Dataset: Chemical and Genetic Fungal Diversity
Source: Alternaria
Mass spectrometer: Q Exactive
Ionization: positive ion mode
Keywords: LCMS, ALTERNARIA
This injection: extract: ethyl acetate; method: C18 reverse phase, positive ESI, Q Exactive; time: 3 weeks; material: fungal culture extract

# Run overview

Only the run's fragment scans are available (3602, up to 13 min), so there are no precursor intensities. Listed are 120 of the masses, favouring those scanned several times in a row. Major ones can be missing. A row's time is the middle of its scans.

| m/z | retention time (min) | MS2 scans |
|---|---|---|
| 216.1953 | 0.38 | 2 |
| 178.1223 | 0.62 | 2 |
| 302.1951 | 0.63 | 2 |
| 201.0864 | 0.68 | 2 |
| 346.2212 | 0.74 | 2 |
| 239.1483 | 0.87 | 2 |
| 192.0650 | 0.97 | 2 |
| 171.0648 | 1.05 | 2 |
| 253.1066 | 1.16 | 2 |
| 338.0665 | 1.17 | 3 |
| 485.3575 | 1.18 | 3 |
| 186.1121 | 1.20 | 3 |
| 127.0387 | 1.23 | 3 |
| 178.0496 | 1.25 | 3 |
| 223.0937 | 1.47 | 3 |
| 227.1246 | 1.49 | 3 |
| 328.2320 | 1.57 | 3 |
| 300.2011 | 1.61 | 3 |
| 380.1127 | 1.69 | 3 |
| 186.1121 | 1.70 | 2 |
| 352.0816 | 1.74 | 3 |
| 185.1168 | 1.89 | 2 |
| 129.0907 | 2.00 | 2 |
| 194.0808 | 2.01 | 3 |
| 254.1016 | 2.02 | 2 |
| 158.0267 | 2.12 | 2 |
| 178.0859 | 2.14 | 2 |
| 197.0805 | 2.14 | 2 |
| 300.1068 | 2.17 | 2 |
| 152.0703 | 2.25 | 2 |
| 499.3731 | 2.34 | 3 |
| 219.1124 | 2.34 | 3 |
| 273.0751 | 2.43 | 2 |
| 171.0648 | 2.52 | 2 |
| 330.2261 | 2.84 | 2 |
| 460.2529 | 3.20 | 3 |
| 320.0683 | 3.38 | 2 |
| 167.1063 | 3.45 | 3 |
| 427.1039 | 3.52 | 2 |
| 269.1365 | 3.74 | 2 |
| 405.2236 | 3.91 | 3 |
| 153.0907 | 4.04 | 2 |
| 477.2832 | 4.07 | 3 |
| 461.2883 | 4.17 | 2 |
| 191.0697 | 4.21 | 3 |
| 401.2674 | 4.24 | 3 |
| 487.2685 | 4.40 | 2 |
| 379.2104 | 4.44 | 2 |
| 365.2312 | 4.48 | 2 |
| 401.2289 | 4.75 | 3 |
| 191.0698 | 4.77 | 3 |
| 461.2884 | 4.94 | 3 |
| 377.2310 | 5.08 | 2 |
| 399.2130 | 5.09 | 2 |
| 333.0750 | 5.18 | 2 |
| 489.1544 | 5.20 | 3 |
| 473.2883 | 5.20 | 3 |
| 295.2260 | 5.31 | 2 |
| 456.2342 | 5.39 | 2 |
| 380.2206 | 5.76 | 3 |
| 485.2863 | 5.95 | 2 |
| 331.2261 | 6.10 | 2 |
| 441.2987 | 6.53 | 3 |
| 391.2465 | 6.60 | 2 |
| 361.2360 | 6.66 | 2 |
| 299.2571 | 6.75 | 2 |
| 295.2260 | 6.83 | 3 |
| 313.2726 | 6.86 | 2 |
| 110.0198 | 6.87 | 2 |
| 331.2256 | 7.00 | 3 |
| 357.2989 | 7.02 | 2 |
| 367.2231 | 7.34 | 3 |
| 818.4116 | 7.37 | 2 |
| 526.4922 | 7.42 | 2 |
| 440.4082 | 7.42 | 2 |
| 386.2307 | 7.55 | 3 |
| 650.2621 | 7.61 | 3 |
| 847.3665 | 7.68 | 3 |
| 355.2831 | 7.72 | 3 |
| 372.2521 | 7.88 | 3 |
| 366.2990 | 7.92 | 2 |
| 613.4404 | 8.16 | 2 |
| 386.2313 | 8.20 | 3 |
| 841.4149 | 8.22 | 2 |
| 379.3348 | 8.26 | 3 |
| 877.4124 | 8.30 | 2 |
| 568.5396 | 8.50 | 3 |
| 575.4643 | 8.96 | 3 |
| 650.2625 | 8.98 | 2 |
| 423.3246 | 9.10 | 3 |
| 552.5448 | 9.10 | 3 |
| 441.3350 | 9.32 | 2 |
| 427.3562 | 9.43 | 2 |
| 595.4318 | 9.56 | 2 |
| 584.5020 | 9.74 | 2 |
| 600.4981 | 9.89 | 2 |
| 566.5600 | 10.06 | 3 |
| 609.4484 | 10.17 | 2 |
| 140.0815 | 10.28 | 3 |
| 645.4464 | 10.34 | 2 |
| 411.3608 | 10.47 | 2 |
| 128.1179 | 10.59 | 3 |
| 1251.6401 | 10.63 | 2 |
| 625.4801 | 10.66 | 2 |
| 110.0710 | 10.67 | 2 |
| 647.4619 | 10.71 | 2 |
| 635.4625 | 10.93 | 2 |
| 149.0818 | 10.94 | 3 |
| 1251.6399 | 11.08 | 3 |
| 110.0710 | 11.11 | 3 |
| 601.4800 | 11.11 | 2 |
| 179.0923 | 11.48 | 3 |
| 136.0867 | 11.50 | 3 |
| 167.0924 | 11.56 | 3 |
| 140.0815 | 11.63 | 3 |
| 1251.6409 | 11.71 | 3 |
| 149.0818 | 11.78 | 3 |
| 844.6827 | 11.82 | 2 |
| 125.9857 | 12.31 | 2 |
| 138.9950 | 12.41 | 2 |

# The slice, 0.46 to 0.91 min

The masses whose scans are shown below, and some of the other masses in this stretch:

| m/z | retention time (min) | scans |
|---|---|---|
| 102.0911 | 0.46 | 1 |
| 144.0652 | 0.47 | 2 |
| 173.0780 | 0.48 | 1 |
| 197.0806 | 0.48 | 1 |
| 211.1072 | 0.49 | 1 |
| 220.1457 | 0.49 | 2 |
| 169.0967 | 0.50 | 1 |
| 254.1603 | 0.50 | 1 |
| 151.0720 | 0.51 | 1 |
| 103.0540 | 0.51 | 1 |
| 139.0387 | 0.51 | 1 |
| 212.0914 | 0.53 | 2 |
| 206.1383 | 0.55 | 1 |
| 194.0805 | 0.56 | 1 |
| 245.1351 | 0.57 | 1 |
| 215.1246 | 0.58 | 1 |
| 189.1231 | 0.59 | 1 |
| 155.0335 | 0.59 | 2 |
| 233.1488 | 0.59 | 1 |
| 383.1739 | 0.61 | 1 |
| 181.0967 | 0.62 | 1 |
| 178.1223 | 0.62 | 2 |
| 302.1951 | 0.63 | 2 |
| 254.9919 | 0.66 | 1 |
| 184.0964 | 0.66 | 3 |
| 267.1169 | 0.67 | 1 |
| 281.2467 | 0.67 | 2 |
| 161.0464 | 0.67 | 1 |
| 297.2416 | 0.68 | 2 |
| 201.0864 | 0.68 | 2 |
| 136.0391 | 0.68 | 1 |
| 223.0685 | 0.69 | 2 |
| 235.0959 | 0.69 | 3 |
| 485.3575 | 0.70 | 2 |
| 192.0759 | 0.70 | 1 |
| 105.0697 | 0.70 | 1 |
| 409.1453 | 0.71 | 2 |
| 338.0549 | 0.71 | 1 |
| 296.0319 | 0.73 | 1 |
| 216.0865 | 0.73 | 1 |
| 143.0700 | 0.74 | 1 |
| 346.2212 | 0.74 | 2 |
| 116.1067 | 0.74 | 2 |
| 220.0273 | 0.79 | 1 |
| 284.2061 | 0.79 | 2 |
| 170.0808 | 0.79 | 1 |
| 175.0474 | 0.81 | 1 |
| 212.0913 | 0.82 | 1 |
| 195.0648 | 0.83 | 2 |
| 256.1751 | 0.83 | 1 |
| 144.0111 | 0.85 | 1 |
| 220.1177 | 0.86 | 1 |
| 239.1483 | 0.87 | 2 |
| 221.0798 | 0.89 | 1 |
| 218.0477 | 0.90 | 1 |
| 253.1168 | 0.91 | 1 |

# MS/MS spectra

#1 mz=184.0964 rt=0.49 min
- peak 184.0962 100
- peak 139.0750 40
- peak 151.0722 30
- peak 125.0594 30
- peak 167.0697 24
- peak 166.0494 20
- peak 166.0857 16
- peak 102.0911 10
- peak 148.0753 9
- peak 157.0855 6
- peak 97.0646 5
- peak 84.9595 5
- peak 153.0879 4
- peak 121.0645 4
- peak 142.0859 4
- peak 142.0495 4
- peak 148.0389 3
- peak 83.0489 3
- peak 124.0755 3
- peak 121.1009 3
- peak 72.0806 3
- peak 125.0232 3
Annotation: The ion is C9H14NO3+. (p = 0.91).
Peak formulas, by exact mass: 72.0806: C4H10N+; 83.0489: C5H7O+; 97.0646: C6H9O+; 102.0911: C5H12NO+; 121.0645: C8H9O+; 124.0755: C7H10NO+; 125.0232: C6H5O3+; 125.0594: C7H9O2+; 139.0750: C8H11O2+; 142.0495: C6H8NO3+; 142.0859: C7H12NO2+; 148.0753: C9H10NO+; 157.0855: C8H13O3+; 166.0857: C9H12NO2+; 167.0697: C9H11O3+; 184.0962: C9H14NO3+ precursor

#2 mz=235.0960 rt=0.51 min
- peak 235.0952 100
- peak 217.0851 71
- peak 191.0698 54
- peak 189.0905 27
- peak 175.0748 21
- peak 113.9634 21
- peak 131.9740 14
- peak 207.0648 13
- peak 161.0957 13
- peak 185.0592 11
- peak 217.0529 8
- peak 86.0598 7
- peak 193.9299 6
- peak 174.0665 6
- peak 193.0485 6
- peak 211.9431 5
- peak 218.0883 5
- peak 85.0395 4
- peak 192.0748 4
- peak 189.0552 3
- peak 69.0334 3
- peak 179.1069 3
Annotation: C13H15O4+; most likely C13H14O4 as [M+H]+. No structure assigned. (p = 0.83).
Peak formulas, by exact mass: 69.0334: C4H5O+; 161.0957: C11H13O+; 175.0748: C11H11O2+; 179.1069: C11H15O2+; 185.0592: C12H9O2+; 189.0905: C12H13O2+; 191.0698: C11H11O3+; 193.0485: C10H9O4+; 207.0648: C11H11O4+; 217.0851: C13H13O3+; 235.0952: C13H15O4+ precursor

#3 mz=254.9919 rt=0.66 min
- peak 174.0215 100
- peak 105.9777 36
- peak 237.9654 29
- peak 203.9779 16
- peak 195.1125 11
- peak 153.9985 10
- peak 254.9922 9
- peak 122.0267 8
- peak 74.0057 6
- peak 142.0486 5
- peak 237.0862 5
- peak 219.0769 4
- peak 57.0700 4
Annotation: C6H11N2O3S3+; most likely C6H10N2O3S3 as [M+H]+. No structure assigned. (p = 0.74).
Possible structures for C6H10N2O3S3 [M+H]+ (probability): NC1CSSSCC(C(=O)O)NC1=O (in silico), p=0.11; something else, p=0.89
Peak formulas, by exact mass: 57.0700: C4H9+; 74.0057: C2H4NS+; 105.9777: C2H4NS2+; 122.0267: C3H8NO2S+; 153.9985: C3H8NO2S2+; 174.0215: C6H8NO3S+; 203.9779: C6H6NO3S2+; 237.9654: C6H8NO3S3+; 254.9922: C6H11N2O3S3+ precursor

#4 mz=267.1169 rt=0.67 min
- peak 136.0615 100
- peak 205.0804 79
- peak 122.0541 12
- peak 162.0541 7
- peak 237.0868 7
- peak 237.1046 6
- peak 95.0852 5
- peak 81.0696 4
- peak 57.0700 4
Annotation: C8H16N6NaO3+; most likely C8H16N6O3 as [M+Na]+. No structure assigned. A better scan would help confirm this. (p = 0.73).
Possible structures for C8H16N6O3 [M+Na]+ (probability): COCN(COC)c1nc(N)nc(NCO)n1, p=0.34; COCNc1nc(NCO)nc(NCOC)n1, p=0.07; COCNc1nc(N)nc(N(CO)COC)n1, p=0.04; something else, p=0.55
Peak formulas, by exact mass: 57.0700: C4H9+; 136.0615: C5H6N5+; 205.0804: C6H10N6NaO+

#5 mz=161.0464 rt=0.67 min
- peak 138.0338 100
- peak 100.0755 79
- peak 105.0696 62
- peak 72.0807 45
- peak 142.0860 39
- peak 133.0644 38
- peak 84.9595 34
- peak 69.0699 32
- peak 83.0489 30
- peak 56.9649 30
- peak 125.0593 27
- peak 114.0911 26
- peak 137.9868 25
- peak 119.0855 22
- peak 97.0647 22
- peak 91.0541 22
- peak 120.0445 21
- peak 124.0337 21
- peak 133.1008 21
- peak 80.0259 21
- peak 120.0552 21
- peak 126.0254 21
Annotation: Fragments with one fitting formula: 100.0755 C5H10NO+, 97.0647 C6H9O+, 91.0541 C7H7+, 83.0489 C5H7O+, 72.0807 C4H10N+, 69.0699 C5H9+.

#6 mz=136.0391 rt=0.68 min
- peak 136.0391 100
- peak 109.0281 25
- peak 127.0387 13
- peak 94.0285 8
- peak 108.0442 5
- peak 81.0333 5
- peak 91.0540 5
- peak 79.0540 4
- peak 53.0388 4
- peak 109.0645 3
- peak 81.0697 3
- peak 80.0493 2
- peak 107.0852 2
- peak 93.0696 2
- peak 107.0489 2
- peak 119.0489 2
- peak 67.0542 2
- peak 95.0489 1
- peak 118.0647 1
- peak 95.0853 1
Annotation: The ion is C7H6NO2+. (p = 0.98).
Peak formulas, by exact mass: 53.0388: C4H5+; 80.0493: C5H6N+; 81.0333: C5H5O+; 94.0285: C5H4NO+; 108.0442: C6H6NO+; 109.0281: C6H5O2+; 136.0391: C7H6NO2+ precursor

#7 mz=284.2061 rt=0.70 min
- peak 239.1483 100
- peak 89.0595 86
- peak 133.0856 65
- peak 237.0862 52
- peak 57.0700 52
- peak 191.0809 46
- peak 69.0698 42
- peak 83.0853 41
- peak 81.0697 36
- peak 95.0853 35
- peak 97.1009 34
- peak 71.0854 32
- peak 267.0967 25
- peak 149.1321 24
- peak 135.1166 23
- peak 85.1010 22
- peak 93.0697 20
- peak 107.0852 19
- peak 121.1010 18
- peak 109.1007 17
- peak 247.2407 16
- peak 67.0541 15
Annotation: C12H30NO6+; most likely C12H26O6 as [M+NH4]+. No structure assigned. (p = 0.86). Class: Organooxygen compounds. A better scan would help confirm this.
Possible structures for C12H26O6 [M+NH4]+ (probability): 3,6,9,12,15-Pentaoxaheptadecan-1-ol, CCOCCOCCOCCOCCOCCO, p=0.49; something else, p=0.51
Peak formulas, by exact mass: 57.0700: C4H9+; 67.0541: C5H7+; 69.0698: C5H9+; 71.0854: C5H11+; 81.0697: C6H9+; 83.0853: C6H11+; 85.1010: C6H13+; 89.0595: C4H9O2+; 93.0697: C7H9+; 95.0853: C7H11+; 97.1009: C7H13+; 107.0852: C8H11+; 109.1007: C8H13+; 133.0856: C6H13O3+; 135.1166: C10H15+; 149.1321: C11H17+; 239.1483: C10H23O6+

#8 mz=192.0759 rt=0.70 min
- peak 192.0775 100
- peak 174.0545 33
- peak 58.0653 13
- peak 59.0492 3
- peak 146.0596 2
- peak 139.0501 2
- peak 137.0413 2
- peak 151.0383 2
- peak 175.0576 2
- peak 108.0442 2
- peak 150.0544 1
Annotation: Fragments with one fitting formula: 139.0501 C6H7N2O2+, 59.0492 C3H7O+, 58.0653 C3H8N+.

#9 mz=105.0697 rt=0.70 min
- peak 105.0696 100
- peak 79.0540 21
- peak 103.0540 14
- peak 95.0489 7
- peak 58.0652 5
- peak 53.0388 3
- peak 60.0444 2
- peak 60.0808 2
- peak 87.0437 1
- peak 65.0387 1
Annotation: The ion is C8H9+.

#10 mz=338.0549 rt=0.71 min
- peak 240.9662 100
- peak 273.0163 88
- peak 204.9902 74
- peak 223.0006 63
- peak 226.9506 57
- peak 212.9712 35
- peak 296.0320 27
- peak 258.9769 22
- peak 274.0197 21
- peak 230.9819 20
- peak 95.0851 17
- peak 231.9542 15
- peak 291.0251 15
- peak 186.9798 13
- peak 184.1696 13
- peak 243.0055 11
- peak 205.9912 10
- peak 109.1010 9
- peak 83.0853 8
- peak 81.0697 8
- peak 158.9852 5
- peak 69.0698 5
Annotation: Probably not a sample metabolite as such: iron adduct ion, FeC13H18N2O5+. (p = 0.65)

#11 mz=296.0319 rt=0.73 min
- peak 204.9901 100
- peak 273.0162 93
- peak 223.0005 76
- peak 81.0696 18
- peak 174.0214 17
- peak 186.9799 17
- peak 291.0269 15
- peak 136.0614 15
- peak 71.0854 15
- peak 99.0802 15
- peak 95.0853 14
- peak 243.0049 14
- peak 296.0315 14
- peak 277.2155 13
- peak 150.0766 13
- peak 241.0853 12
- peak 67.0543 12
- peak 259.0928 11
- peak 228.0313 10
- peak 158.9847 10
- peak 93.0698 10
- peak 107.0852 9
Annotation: Fragments with one fitting formula: 95.0853 C7H11+, 93.0698 C7H9+, 81.0696 C6H9+, 71.0854 C5H11+, 67.0543 C5H7+.

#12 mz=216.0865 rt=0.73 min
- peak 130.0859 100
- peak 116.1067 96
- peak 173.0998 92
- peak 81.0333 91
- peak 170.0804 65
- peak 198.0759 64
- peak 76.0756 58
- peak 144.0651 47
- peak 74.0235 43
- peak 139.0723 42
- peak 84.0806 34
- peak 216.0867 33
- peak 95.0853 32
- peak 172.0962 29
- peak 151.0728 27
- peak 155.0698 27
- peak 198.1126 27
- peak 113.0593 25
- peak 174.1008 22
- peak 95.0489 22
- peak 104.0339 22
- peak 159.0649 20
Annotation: C9H14NO5+; most likely C9H13NO5 as [M+H]+. No structure assigned. (p = 0.86).
Peak formulas, by exact mass: 74.0235: C2H4NO2+; 76.0756: C3H10NO+; 81.0333: C5H5O+; 84.0806: C5H10N+; 95.0489: C6H7O+; 95.0853: C7H11+; 104.0339: C3H6NO3+; 113.0593: C6H9O2+; 116.1067: C6H14NO+; 130.0859: C6H12NO2+; 144.0651: C6H10NO3+; 155.0698: C8H11O3+; 159.0649: C7H11O4+; 170.0804: C8H12NO3+; 172.0962: C8H14NO3+; 198.0759: C9H12NO4+; 216.0867: C9H14NO5+ precursor

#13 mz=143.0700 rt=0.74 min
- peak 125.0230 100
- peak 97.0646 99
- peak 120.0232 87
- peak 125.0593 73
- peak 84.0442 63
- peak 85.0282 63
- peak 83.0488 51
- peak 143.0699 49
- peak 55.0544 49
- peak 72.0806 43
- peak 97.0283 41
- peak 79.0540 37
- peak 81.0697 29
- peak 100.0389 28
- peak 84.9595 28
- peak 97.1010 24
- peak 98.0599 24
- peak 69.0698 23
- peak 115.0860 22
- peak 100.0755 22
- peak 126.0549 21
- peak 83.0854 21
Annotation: Mass differences fit H2O to 125.0593, CH2O2 to 97.0646, C2H6O to 97.0283, C2H4O2 to 83.0488. Fragments with one fitting formula: 125.0593 C7H9O2+, 100.0389 C4H6NO2+, 98.0599 C5H8NO+, 97.0646 C6H9O+, 97.0283 C5H5O2+, 85.0282 C4H5O2+, 84.0442 C4H6NO+, 83.0854 C6H11+, 83.0488 C5H7O+, 81.0697 C6H9+, 79.0540 C6H7+, 69.0698 C5H9+, 55.0544 C4H7+.

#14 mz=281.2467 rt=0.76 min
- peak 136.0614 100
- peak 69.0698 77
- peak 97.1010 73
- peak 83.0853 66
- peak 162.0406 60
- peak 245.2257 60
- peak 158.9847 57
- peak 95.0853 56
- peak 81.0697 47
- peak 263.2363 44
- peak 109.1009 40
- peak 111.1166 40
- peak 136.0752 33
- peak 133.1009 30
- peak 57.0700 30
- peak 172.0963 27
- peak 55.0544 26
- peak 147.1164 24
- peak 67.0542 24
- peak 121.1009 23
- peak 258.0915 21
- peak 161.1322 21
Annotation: The ion is C18H33O2+. (p = 1.00).
Peak formulas, by exact mass: 55.0544: C4H7+; 57.0700: C4H9+; 67.0542: C5H7+; 69.0698: C5H9+; 81.0697: C6H9+; 83.0853: C6H11+; 95.0853: C7H11+; 97.1010: C7H13+; 109.1009: C8H13+; 111.1166: C8H15+; 133.1009: C10H13+; 147.1164: C11H15+; 245.2257: C18H29+; 263.2363: C18H31O+

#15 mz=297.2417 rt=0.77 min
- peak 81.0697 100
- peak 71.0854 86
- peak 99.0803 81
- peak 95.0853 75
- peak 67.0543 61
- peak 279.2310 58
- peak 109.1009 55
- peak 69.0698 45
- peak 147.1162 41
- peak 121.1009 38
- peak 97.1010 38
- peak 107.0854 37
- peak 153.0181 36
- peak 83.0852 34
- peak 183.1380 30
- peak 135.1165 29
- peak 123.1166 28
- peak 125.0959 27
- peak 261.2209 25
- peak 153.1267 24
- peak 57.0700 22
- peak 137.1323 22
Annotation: The ion is C18H33O3+. (p = 1.00).
Peak formulas, by exact mass: 57.0700: C4H9+; 67.0543: C5H7+; 69.0698: C5H9+; 71.0854: C5H11+; 81.0697: C6H9+; 83.0852: C6H11+; 95.0853: C7H11+; 97.1010: C7H13+; 99.0803: C6H11O+; 107.0854: C8H11+; 109.1009: C8H13+; 123.1166: C9H15+; 125.0959: C8H13O+; 135.1165: C10H15+; 137.1323: C10H17+; 147.1162: C11H15+; 153.1267: C10H17O+; 183.1380: C11H19O2+; 261.2209: C18H29O+; 279.2310: C18H31O2+

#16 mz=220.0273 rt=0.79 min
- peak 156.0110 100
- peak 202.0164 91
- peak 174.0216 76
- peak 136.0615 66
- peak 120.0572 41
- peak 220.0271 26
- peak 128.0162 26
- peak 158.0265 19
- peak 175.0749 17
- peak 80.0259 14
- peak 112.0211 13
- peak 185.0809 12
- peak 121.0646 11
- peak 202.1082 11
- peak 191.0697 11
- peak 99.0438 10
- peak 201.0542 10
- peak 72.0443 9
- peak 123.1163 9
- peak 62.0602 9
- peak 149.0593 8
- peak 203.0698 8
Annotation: Mass differences fit H2O to 202.0164, CH2O2 to 174.0216, CH2O2 + H2O to 156.0110. Formula candidates: C7H10NO5S+ 0.64. Top candidate: [M+H]+ of C7H9NO5S. Under C7H10NO5S+: fragment formulas: 202.0164 C7H8NO4S+, 174.0216 C6H8NO3S+, 158.0265 C6H8NO2S+, 156.0110 C6H6NO2S+, 128.0162 C5H6NOS+, 112.0211 C5H6NS+, 99.0438 C5H7O2+, 72.0443 C3H6NO+.

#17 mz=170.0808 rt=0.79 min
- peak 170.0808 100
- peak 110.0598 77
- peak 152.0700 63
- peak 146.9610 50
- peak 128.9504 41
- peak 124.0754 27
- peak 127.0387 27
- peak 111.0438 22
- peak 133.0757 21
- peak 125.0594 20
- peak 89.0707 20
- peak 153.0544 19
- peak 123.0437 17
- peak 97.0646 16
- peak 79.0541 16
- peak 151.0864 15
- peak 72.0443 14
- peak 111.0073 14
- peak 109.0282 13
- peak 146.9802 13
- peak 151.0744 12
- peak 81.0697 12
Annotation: C8H12NO3+; most likely C8H11NO3 as [M+H]+. No structure assigned. (p = 0.83).
Possible structures for C8H11NO3 [M+H]+ (probability): 3-acetyl-5-hydroxy-4,5-dimethyl-1H-pyrrol-2-one, CC(=O)C1=C(C)C(C)(O)NC1=O, p=0.07; 2,2-dimethyl-3-oxa-7-azabicyclo[4.2.0]octane-4,8-dione, CC1(C)OC(=O)CC2NC(=O)C21, p=0.03; something else, p=0.90
Peak formulas, by exact mass: 72.0443: C3H6NO+; 79.0541: C6H7+; 81.0697: C6H9+; 97.0646: C6H9O+; 109.0282: C6H5O2+; 110.0598: C6H8NO+; 111.0073: C5H3O3+; 111.0438: C6H7O2+; 123.0437: C7H7O2+; 124.0754: C7H10NO+; 125.0594: C7H9O2+; 127.0387: C6H7O3+; 152.0700: C8H10NO2+; 153.0544: C8H9O3+; 170.0808: C8H12NO3+ precursor

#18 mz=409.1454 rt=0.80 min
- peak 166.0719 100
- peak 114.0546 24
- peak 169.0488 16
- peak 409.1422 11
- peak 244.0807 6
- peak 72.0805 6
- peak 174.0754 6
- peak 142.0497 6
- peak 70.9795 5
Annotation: Fragments with one fitting formula: 166.0719 C6H8N5O+, 142.0497 C6H8NO3+, 114.0546 C5H8NO2+, 72.0805 C4H10N+. Formula candidates: C16H21N6O7+ 0.24.

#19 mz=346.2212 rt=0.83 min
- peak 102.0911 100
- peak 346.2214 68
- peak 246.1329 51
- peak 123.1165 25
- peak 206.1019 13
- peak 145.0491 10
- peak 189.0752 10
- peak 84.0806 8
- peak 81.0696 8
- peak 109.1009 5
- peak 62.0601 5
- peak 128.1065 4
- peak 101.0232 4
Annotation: C17H32NO6+; most likely C17H31NO6 as [M+H]+. No structure assigned. (p = 0.99).
Possible structures for C17H31NO6 [M+H]+ (probability): CC1(C)CC(O)CC(C)(C)N1CCOC(=O)CCC(=O)OCCO (in silico), p=0.16; COC(=O)CC(OCCN1C(C)(C)CC(O)CC1(C)C)C(=O)OC, p=0.03; something else, p=0.81
Peak formulas, by exact mass: 62.0601: C2H8NO+; 81.0696: C6H9+; 84.0806: C5H10N+; 101.0232: C4H5O3+; 102.0911: C5H12NO+; 109.1009: C8H13+; 123.1165: C9H15+; 128.1065: C7H14NO+; 145.0491: C6H9O4+; 189.0752: C8H13O5+; 206.1019: C8H16NO5+; 246.1329: C11H20NO5+; 346.2214: C17H32NO6+ precursor

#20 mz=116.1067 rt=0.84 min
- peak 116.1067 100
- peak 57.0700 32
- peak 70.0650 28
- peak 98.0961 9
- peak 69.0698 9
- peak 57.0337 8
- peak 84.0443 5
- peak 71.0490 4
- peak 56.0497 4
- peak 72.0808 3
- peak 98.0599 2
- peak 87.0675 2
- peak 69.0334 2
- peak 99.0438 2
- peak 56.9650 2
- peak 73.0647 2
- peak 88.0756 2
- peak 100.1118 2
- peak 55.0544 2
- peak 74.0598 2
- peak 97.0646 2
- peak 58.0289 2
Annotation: The ion is C6H14NO+. (p = 1.00).
Peak formulas, by exact mass: 55.0544: C4H7+; 56.0497: C3H6N+; 57.0337: C3H5O+; 57.0700: C4H9+; 58.0289: C2H4NO+; 69.0698: C5H9+; 70.0650: C4H8N+; 71.0490: C4H7O+; 72.0808: C4H10N+; 73.0647: C4H9O+; 74.0598: C3H8NO+; 88.0756: C4H10NO+; 98.0961: C6H12N+; 116.1067: C6H14NO+ precursor

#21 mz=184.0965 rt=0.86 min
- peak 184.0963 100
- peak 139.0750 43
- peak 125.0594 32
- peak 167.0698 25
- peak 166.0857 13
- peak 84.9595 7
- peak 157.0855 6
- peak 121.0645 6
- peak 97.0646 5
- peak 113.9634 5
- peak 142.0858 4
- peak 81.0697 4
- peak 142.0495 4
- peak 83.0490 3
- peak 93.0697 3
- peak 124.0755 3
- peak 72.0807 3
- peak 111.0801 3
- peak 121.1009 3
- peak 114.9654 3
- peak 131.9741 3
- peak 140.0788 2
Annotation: C9H14NO3+; most likely C9H13NO3 as [M+H]+. No structure assigned. (p = 0.91).
Possible structures for C9H13NO3 [M+H]+ (probability): 3-Aipta, CC(=O)C1=C(O)C(C(C)C)NC1=O, p=0.19; something else, p=0.81
Peak formulas, by exact mass: 72.0807: C4H10N+; 81.0697: C6H9+; 83.0490: C5H7O+; 93.0697: C7H9+; 97.0646: C6H9O+; 111.0801: C7H11O+; 121.0645: C8H9O+; 124.0755: C7H10NO+; 125.0594: C7H9O2+; 139.0750: C8H11O2+; 142.0495: C6H8NO3+; 142.0858: C7H12NO2+; 157.0855: C8H13O3+; 166.0857: C9H12NO2+; 167.0698: C9H11O3+; 184.0963: C9H14NO3+ precursor

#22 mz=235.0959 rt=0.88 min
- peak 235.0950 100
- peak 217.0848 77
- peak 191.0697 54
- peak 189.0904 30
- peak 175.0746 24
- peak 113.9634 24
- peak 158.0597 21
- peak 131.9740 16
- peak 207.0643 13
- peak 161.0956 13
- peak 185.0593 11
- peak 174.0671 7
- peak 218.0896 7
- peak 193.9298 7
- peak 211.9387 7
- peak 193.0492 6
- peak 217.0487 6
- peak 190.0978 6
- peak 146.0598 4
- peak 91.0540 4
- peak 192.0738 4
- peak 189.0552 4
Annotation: C13H15O4+; most likely C13H14O4 as [M+H]+. No structure assigned. (p = 0.84).
Peak formulas, by exact mass: 91.0540: C7H7+; 161.0956: C11H13O+; 175.0746: C11H11O2+; 185.0593: C12H9O2+; 189.0904: C12H13O2+; 191.0697: C11H11O3+; 193.0492: C10H9O4+; 207.0643: C11H11O4+; 217.0848: C13H13O3+; 235.0950: C13H15O4+ precursor

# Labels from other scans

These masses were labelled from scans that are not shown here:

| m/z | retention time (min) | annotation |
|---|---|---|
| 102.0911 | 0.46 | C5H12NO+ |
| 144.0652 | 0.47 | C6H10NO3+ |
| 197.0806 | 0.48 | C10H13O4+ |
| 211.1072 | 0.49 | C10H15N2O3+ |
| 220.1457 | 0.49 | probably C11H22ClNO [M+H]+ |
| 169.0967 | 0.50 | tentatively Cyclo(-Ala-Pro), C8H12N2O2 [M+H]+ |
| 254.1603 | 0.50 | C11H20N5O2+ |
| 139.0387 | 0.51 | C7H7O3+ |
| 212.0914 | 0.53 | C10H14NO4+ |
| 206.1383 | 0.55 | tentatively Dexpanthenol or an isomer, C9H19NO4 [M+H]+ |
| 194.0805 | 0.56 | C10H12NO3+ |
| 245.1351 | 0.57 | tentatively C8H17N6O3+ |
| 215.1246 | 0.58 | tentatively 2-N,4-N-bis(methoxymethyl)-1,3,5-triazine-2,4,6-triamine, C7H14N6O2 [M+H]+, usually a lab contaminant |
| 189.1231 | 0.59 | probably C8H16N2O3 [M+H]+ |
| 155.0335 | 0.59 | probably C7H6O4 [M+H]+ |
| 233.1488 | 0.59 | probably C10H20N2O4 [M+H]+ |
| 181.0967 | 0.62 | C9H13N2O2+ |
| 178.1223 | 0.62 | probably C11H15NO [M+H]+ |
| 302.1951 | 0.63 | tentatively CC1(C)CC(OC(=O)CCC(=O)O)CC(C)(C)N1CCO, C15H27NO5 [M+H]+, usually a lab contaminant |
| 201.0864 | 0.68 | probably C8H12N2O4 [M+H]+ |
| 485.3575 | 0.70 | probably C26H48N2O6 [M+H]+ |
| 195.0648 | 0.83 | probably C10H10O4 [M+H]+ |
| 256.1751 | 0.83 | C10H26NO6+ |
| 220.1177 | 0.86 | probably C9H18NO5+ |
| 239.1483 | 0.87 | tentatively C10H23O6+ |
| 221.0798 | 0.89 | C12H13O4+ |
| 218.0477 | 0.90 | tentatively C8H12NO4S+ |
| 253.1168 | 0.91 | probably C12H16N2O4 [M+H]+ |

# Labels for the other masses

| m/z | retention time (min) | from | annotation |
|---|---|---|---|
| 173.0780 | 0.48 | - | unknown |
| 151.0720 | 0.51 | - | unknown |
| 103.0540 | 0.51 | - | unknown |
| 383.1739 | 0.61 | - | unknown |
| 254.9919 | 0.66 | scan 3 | probably C6H10N2O3S3 [M+H]+ |
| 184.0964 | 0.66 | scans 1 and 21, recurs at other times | probably C9H13NO3 [M+H]+ (perhaps background, or a peak's tail) |
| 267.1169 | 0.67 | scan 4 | probably C8H16N6O3 [M+Na]+ |
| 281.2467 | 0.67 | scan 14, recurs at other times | C18H33O2+ (perhaps background, or a peak's tail) |
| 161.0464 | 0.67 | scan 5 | unknown |
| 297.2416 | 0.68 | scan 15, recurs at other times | C18H33O3+ (perhaps background, or a peak's tail) |
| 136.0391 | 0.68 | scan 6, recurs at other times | C7H6NO2+ (perhaps background, or a peak's tail) |
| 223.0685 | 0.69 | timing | probably [M+Na]+ of the molecule that gives 201.0864 (C8H12N2O4) |
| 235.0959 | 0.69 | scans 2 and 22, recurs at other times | probably C13H14O4 [M+H]+ (perhaps background, or a peak's tail) |
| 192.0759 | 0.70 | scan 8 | unknown |
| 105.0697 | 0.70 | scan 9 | probably C8H9+ |
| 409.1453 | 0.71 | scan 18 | unknown |
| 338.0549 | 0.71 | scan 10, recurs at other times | probably an iron adduct ion (perhaps background, or a peak's tail) |
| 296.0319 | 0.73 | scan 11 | unknown |
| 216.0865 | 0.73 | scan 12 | probably C9H13NO5 [M+H]+ |
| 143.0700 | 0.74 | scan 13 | unknown |
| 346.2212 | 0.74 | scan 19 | probably C17H31NO6 [M+H]+ |
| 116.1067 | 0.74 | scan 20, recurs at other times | C6H14NO+ (perhaps background, or a peak's tail) |
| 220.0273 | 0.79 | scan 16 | unknown |
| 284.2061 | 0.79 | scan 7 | probably C12H26O6 [M+NH4]+ |
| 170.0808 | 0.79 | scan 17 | probably C8H11NO3 [M+H]+ |
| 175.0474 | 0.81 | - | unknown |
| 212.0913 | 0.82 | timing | probably [M+NH4]+ of the molecule that gives 195.0648 (C10H10O4) |
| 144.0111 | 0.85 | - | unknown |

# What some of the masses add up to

- At 0.68 min, 2 masses probably come from one molecule, C8H12N2O4: 201.0864 [M+H]+ and 223.0685 [M+Na]+.
- At 0.83 min, 2 masses probably come from one molecule, C10H10O4: 195.0648 [M+H]+ and 212.0913 [M+NH4]+.